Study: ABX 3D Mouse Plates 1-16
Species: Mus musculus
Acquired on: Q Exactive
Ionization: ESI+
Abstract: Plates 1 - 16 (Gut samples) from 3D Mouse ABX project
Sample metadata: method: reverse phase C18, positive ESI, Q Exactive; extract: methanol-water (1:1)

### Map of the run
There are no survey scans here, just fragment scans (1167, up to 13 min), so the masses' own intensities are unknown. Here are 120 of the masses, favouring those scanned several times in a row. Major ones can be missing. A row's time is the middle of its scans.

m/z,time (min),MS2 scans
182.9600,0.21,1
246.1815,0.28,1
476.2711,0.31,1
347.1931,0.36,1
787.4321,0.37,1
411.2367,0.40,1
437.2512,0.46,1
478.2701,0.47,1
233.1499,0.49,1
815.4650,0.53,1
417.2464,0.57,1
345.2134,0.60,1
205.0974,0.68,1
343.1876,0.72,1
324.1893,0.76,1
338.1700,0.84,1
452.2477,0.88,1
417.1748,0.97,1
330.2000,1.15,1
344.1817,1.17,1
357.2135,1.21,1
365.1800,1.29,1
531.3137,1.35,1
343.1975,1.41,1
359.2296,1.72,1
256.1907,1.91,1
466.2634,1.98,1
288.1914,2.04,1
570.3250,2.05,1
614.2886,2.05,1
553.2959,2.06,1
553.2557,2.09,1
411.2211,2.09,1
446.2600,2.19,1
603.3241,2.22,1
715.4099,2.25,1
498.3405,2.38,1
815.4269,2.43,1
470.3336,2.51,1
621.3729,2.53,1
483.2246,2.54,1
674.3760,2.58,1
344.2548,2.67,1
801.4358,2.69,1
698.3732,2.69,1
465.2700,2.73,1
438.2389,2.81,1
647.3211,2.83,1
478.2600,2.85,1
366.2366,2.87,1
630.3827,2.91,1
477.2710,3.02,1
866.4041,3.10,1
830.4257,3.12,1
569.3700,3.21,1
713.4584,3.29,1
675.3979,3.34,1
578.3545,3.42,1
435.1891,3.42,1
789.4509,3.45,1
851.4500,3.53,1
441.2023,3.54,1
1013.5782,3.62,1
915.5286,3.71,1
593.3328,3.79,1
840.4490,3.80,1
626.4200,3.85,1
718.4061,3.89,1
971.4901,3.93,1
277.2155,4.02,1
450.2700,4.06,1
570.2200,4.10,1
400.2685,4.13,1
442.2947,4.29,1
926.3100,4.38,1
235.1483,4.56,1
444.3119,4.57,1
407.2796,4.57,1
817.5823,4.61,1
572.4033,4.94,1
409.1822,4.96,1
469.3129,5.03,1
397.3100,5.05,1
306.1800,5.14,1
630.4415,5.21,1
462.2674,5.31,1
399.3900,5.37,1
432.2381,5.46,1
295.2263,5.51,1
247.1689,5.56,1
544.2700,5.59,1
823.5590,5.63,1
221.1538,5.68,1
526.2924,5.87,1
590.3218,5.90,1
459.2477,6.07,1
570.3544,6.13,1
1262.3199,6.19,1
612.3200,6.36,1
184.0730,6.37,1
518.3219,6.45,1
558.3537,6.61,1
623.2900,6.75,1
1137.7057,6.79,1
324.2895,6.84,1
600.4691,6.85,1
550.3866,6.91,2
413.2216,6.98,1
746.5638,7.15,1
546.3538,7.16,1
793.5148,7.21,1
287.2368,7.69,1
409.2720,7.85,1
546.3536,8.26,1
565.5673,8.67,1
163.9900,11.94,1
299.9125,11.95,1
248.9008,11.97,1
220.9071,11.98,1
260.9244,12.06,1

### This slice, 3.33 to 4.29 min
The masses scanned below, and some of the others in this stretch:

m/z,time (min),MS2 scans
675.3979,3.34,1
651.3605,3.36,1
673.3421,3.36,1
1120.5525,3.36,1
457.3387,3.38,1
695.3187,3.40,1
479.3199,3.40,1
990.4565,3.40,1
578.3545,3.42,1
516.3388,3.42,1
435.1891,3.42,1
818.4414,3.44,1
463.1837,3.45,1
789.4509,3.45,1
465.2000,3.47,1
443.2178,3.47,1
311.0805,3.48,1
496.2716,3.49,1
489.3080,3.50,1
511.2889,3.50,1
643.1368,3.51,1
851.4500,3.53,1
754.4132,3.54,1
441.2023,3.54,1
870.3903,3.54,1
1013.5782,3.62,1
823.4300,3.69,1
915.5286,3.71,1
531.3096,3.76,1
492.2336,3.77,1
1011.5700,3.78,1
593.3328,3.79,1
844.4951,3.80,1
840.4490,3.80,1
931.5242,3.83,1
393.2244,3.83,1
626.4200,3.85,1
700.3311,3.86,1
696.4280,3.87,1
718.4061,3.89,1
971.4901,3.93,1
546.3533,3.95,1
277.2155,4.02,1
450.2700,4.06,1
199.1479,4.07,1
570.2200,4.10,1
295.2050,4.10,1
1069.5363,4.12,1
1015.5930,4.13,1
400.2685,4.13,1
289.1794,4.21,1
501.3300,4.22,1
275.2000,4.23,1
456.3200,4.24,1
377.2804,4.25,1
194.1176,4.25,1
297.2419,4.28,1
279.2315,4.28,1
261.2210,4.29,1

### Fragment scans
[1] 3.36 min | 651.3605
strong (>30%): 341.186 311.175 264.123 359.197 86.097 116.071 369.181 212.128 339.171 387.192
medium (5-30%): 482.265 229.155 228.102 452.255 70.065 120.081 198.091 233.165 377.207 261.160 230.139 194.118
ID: Tentative composition C32H51N4O10+.
Assigned peaks:
70.065 = C4H8N+
86.097 = C5H12N+
116.071 = C5H10NO2+
120.081 = C8H10N+
194.118 = C11H16NO2+
198.091 = C13H12NO+
212.128 = C11H18NO3+
228.102 = C14H14NO2+
229.155 = C11H21N2O3+
230.139 = C11H20NO4+
233.165 = C14H21N2O+
261.160 = C15H21N2O2+
264.123 = C14H18NO4+
311.175 = C19H23N2O2+
339.171 = C20H23N2O3+
341.186 = C20H25N2O3+
359.197 = C20H27N2O4+
369.181 = C21H25N2O4+
377.207 = C20H29N2O5+
387.192 = C21H27N2O5+

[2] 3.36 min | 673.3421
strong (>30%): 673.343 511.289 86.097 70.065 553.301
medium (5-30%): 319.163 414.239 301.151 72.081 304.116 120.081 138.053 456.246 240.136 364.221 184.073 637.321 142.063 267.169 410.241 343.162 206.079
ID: Tentative composition C32H50N4NaO10+.
Assigned peaks:
70.065 = C4H8N+
72.081 = C4H10N+
86.097 = C5H12N+
120.081 = C8H10N+
138.053 = C5H9NNaO2+
142.063 = C8H9NNa+
206.079 = C9H13NNaO3+
240.136 = C14H19NNaO+
267.169 = C12H24N2NaO3+
364.221 = C17H31N3NaO4+
410.241 = C22H33N3NaO3+
456.246 = C23H35N3NaO5+
511.289 = C26H40N4NaO5+
673.343 = precursor

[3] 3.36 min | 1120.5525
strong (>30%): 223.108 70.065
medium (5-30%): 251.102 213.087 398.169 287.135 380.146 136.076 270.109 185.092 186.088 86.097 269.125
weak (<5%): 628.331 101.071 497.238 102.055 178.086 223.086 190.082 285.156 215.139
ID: By mass alone: 86.097 C5H12N+, 70.065 C4H8N+.

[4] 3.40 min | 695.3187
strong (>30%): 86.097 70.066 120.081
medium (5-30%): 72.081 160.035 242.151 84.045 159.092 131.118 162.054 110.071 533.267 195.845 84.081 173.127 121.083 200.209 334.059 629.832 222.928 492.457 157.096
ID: By mass alone: 159.092 C10H11N2+, 120.081 C8H10N+, 86.097 C5H12N+, 84.081 C5H10N+, 84.045 C4H6NO+, 72.081 C4H10N+, 70.066 C4H8N+.

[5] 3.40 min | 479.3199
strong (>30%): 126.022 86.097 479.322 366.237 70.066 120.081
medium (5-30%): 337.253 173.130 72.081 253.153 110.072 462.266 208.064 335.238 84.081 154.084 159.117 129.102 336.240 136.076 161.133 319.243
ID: Tentative composition C23H44N4NaO5+.
Assigned peaks:
70.066 = C4H8N+
72.081 = C4H10N+
84.081 = C5H10N+
86.097 = C5H12N+
110.072 = C5H8N3+
120.081 = C8H10N+
129.102 = C6H13N2O+
136.076 = C8H10NO+
154.084 = C6H13NNaO2+
159.117 = C12H15+
161.133 = C12H17+
253.153 = C11H22N2NaO3+
337.253 = C22H31N3+•
366.237 = C17H33N3NaO4+
479.322 = precursor

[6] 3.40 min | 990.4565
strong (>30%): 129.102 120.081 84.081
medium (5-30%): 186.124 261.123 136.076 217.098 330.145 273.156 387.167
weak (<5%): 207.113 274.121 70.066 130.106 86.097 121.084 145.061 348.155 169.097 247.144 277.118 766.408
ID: By mass alone: 136.076 C8H10NO+, 120.081 C8H10N+, 84.081 C5H10N+.

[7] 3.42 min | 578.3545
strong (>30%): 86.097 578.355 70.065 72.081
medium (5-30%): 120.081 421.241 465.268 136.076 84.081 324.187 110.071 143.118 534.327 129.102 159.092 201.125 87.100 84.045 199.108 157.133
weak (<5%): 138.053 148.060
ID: Likely formula C27H49N5O7 ([M+Na]+, ion C27H49N5NaO7+). This ion alone may not settle the call.
Assigned peaks:
70.065 = C4H8N+
72.081 = C4H10N+
84.045 = C4H6NO+
84.081 = C5H10N+
86.097 = C5H12N+
110.071 = C5H8N3+
120.081 = C8H10N+
129.102 = C6H13N2O+
136.076 = C8H10NO+
138.053 = C5H9NNaO2+
143.118 = C7H15N2O+
157.133 = C8H17N2O+
159.092 = C10H11N2+
199.108 = C9H15N2O3+
201.125 = C12H18NaO+
324.187 = C11H26N5O6+
421.241 = C19H34N4NaO5+
465.268 = C21H38N4NaO6+
578.355 = precursor

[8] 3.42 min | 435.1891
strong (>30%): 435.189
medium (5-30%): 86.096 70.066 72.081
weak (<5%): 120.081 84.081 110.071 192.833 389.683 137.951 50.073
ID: Likely formula C23H28N2O5 ([M+Na]+, ion C23H28N2NaO5+). This ion alone may not settle the call.
Assigned peaks:
70.066 = C4H8N+
72.081 = C4H10N+
84.081 = C5H10N+
86.096 = C5H12N+
120.081 = C8H10N+
435.189 = precursor

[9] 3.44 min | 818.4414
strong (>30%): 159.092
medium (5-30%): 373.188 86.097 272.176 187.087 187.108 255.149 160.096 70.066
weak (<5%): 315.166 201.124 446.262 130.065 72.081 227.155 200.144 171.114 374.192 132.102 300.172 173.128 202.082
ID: Tentative composition C38H60N9O11+.
Assigned peaks:
70.066 = C4H8N+
86.097 = C5H12N+
159.092 = C10H11N2+
187.087 = C11H11N2O+
187.108 = C8H15N2O3+
201.124 = C9H17N2O3+
255.149 = C16H19N2O+
272.176 = C16H22N3O+

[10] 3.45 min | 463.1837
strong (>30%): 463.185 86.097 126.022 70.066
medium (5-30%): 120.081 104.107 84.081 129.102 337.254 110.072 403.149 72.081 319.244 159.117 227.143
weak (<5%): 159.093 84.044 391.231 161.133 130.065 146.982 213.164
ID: [M+Na]+ of C24H28N2O6; best candidate, uncertain: Diferuloyl putrescine, COc1cc(C=CC(=O)NCCCCNC(=O)C=Cc2ccc(O)c(OC)c2)ccc1O.
Possible structures for C24H28N2O6 [M+Na]+ (probability):
Diferuloyl putrescine, COc1cc(C=CC(=O)NCCCCNC(=O)C=Cc2ccc(O)c(OC)c2)ccc1O 0.63
COc1ccc(C=CC(=O)NCCCCNC(=O)C=Cc2ccc(OC)c(O)c2)cc1O 0.05
none of these 0.32
Assigned peaks:
70.066 = C4H8N+
72.081 = C4H10N+
84.044 = C4H6NO+
84.081 = C5H10N+
86.097 = C5H12N+
104.107 = C5H14NO+
120.081 = C8H10N+
129.102 = C6H13N2O+
130.065 = C9H8N+
159.093 = C10H11N2+
159.117 = C12H15+
161.133 = C12H17+
213.164 = C16H21+
227.143 = C16H19O+
463.185 = precursor

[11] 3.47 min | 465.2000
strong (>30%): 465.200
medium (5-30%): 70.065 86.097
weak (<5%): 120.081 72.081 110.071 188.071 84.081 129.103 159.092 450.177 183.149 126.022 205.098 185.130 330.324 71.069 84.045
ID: Likely formula C24H30N2O6 ([M+Na]+, ion C24H30N2NaO6+). This ion alone may not settle the call.
Assigned peaks:
70.065 = C4H8N+
72.081 = C4H10N+
84.045 = C4H6NO+
84.081 = C5H10N+
86.097 = C5H12N+
120.081 = C8H10N+
129.103 = C6H13N2O+
159.092 = C10H11N2+
183.149 = C10H19N2O+
188.071 = C11H10NO2+
465.200 = precursor

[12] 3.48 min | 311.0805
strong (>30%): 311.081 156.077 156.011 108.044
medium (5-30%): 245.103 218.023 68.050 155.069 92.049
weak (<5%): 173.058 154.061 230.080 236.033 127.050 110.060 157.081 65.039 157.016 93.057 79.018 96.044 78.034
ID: Level 2: Sulfadimethoxine | C12H14N4O4S | [M+H]+ | COc1cc(NS(=O)(=O)c2ccc(N)cc2)nc(OC)n1 The spectrum does not separate it from Sulfadoxine (COc1ncnc(NS(=O)(=O)c2ccc(N)cc2)c1OC).
Assigned peaks:
65.039 = C5H5+
92.049 = C6H6N+
108.044 = C6H6NO+
110.060 = C6H8NO+
127.050 = C5H7N2O2+
154.061 = C6H8N3O2+
156.011 = C6H6NO2S+
156.077 = C6H10N3O2+
218.023 = C6H8N3O4S+
245.103 = C12H13N4O2+
311.081 = precursor

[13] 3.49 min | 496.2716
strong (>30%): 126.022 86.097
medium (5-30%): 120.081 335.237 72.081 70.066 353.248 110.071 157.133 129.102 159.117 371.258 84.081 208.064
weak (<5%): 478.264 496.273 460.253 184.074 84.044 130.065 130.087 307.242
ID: Likely formula C26H41NO6S ([M+H]+, ion C26H42NO6S+).
Assigned peaks:
70.066 = C4H8N+
72.081 = C4H10N+
84.081 = C5H10N+
86.097 = C5H12N+
120.081 = C8H10N+
126.022 = C2H8NO3S+
159.117 = C12H15+
208.064 = C7H14NO4S+
335.237 = C24H31O+
353.248 = C24H33O2+
371.258 = C24H35O3+
478.264 = C26H40NO5S+
496.273 = precursor

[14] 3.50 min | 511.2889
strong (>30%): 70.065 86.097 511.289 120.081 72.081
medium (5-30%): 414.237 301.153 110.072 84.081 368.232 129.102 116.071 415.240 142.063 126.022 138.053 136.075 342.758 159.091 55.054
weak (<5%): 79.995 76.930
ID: Tentative composition C26H40N4NaO5+.
Assigned peaks:
55.054 = C4H7+
70.065 = C4H8N+
72.081 = C4H10N+
84.081 = C5H10N+
86.097 = C5H12N+
110.072 = C5H8N3+
116.071 = C5H10NO2+
120.081 = C8H10N+
129.102 = C6H13N2O+
136.075 = C8H10NO+
138.053 = C5H9NNaO2+
142.063 = C8H9NNa+
159.091 = C10H11N2+
301.153 = C15H22N2NaO3+
511.289 = precursor

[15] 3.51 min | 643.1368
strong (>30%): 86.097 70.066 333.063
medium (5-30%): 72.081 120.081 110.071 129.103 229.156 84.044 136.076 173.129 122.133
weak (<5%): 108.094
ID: Elutes with scan 12, and together they fit one molecule, C12H14N4O4S, as [M+H]+ there and [2M+Na]+ here. [2M+Na]+ of C12H14N4O4S, probably Sulfadimethoxine, COc1cc(NS(=O)(=O)c2ccc(N)cc2)nc(OC)n1. This ion alone may not settle the call.
Assigned peaks:
70.066 = C4H8N+
72.081 = C4H10N+
84.044 = C4H6NO+
86.097 = C5H12N+
110.071 = C5H8N3+
120.081 = C8H10N+
129.103 = C6H13N2O+
136.076 = C8H10NO+
173.129 = C8H17N2O2+

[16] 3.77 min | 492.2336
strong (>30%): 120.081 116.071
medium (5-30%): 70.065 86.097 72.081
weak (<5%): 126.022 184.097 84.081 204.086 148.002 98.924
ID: The ion is C24H34N3O8+.
Assigned peaks:
70.065 = C4H8N+
72.081 = C4H10N+
86.097 = C5H12N+
116.071 = C5H10NO2+
120.081 = C8H10N+

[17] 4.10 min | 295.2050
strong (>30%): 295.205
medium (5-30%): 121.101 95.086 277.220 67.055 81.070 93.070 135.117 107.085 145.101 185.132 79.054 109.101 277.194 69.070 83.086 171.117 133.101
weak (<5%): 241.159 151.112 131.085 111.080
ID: The ion is C21H27O+.
Assigned peaks:
67.055 = C5H7+
69.070 = C5H9+
79.054 = C6H7+
81.070 = C6H9+
83.086 = C6H11+
93.070 = C7H9+
95.086 = C7H11+
107.085 = C8H11+
109.101 = C8H13+
111.080 = C7H11O+
121.101 = C9H13+
131.085 = C10H11+
133.101 = C10H13+
135.117 = C10H15+
145.101 = C11H13+
151.112 = C10H15O+
171.117 = C13H15+
185.132 = C14H17+
241.159 = C17H21O+
295.205 = precursor

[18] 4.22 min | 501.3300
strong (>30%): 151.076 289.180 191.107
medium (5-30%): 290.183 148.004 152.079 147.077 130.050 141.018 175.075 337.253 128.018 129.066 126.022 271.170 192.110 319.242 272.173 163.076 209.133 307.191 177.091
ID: [M+H-2H2O]+ of C29H48N2O7; a weak lead is Gln-CA, CC(CCC(=O)NC(CCC(N)=O)C(=O)O)C1CCC2C3C(O)CC4CC(O)CCC4(C)C3CC(O)C12C or something close to it. A better scan would help confirm this.
Possible structures for C29H48N2O7 [M+H-2H2O]+ (probability):
Gln-CA, CC(CCC(=O)NC(CCC(N)=O)C(=O)O)C1CCC2C3C(O)CC4CC(O)CCC4(C)C3CC(O)C12C 0.37
none of these 0.63
Assigned peaks:
129.066 = C5H9N2O2+
130.050 = C5H8NO3+
141.018 = C6H5O4+
147.077 = C5H11N2O3+
151.076 = C9H11O2+
163.076 = C10H11O2+
175.075 = C11H11O2+
177.091 = C11H13O2+
191.107 = C12H15O2+
209.133 = C16H17+
271.170 = C18H23O2+
289.180 = C18H25O3+
307.191 = C18H27O4+
319.242 = C24H31+
337.253 = C24H33O+

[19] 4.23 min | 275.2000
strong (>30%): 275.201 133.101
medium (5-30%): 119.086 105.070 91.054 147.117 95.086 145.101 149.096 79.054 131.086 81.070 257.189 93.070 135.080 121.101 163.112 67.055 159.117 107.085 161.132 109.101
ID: The ion is C18H27O2+. Likely class: Fatty Acyls.
Assigned peaks:
67.055 = C5H7+
79.054 = C6H7+
81.070 = C6H9+
91.054 = C7H7+
93.070 = C7H9+
95.086 = C7H11+
105.070 = C8H9+
107.085 = C8H11+
109.101 = C8H13+
119.086 = C9H11+
121.101 = C9H13+
131.086 = C10H11+
133.101 = C10H13+
135.080 = C9H11O+
145.101 = C11H13+
147.117 = C11H15+
149.096 = C10H13O+
159.117 = C12H15+
161.132 = C12H17+
163.112 = C11H15O+
257.189 = C18H25O+
275.201 = precursor

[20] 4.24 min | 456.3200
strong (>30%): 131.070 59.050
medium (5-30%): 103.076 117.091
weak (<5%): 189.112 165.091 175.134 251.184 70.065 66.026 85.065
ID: By mass alone: 131.070 C6H11O3+, 103.076 C5H11O2+, 59.050 C3H7O+.

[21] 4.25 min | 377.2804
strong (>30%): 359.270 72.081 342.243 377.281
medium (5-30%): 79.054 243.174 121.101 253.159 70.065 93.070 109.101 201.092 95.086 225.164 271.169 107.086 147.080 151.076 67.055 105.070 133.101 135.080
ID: Likely formula C22H36N2O3 ([M+H]+, ion C22H37N2O3+).
Assigned peaks:
67.055 = C5H7+
70.065 = C4H8N+
72.081 = C4H10N+
79.054 = C6H7+
93.070 = C7H9+
95.086 = C7H11+
105.070 = C8H9+
107.086 = C8H11+
109.101 = C8H13+
121.101 = C9H13+
133.101 = C10H13+
135.080 = C9H11O+
147.080 = C10H11O+
151.076 = C9H11O2+
201.092 = C13H13O2+
243.174 = C17H23O+
342.243 = C22H32NO2+
359.270 = C22H35N2O2+
377.281 = precursor

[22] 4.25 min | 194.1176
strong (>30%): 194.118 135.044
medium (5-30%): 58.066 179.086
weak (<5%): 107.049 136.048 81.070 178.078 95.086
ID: [M]+ of C11H16NO2; best candidate, uncertain: (4-carboxyphenyl)methyl-trimethylazanium, C[N+](C)(C)Cc1ccc(C(=O)O)cc1.
Possible structures for C11H16NO2 [M]+ (probability):
(4-carboxyphenyl)methyl-trimethylazanium, C[N+](C)(C)Cc1ccc(C(=O)O)cc1 0.57
(3-carboxyphenyl)methyl-trimethylazanium, C[N+](C)(C)Cc1cccc(C(=O)O)c1 0.06
none of these 0.37
Assigned peaks:
58.066 = C3H8N+
107.049 = C7H7O+
135.044 = C8H7O2+
194.118 = precursor

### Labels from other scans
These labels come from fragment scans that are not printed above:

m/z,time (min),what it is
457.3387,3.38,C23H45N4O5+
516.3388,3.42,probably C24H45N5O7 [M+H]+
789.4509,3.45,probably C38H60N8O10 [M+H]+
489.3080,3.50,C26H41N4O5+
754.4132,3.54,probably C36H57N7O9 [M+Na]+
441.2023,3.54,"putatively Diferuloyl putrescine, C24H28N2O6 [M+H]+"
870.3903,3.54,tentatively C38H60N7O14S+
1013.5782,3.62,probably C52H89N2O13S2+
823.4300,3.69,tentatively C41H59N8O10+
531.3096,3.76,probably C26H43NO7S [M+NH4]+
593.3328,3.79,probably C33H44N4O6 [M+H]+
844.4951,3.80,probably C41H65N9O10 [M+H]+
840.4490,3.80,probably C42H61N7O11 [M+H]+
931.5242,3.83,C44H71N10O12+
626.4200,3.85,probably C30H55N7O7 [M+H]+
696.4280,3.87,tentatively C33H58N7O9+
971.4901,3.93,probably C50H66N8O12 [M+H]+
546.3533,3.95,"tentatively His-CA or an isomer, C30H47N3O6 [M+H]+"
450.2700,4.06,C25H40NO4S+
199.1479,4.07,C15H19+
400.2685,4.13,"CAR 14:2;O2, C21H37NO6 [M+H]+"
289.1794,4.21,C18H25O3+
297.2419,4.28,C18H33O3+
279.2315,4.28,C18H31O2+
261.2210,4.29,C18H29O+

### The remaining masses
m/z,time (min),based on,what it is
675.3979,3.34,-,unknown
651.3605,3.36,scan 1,tentatively C32H51N4O10+
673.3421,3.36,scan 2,tentatively C32H50N4NaO10+
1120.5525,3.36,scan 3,unknown
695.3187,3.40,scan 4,unknown
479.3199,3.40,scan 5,tentatively C23H44N4NaO5+
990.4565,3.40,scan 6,unknown
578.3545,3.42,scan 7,probably C27H49N5O7 [M+Na]+
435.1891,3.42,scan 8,probably C23H28N2O5 [M+Na]+
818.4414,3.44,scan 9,tentatively C38H60N9O11+
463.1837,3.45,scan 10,"tentatively Diferuloyl putrescine, C24H28N2O6 [M+Na]+"
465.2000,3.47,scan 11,probably C24H30N2O6 [M+Na]+
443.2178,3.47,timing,probably [M+H]+ of the molecule that gives 465.2000 (C24H30N2O6)
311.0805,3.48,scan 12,"putatively Sulfadimethoxine or an isomer, C12H14N4O4S [M+H]+, often an added standard"
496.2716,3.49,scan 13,probably C26H41NO6S [M+H]+
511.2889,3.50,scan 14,tentatively C26H40N4NaO5+
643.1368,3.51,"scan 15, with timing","probably [2M+Na]+ of the molecule that gives 311.0805 (putatively Sulfadimethoxine or an isomer), often an added standard"
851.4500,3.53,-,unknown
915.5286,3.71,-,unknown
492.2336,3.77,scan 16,C24H34N3O8+
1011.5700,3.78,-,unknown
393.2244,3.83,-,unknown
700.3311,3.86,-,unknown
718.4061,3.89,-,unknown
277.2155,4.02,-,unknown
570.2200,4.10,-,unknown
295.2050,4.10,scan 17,C21H27O+
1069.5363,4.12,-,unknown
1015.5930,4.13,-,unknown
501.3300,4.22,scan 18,"tentatively Gln-CA or an isomer, C29H48N2O7 [M+H-2H2O]+"
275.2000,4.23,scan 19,C18H27O2+
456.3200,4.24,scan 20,unknown
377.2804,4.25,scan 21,probably C22H36N2O3 [M+H]+
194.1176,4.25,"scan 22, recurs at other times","tentatively (4-carboxyphenyl)methyl-trimethylazanium, C11H16NO2 [M]+, usually a lab contaminant (perhaps background, or a peak's tail)"

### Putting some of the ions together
- At 3.47 min, 2 masses probably come from one molecule, C24H30N2O6: 465.2000 [M+Na]+ and 443.2178 [M+H]+.
- At 3.48 min, 2 masses probably come from one molecule, putatively Sulfadimethoxine or an isomer (C12H14N4O4S), often an added standard: 311.0805 [M+H]+ and 643.1368 [2M+Na]+.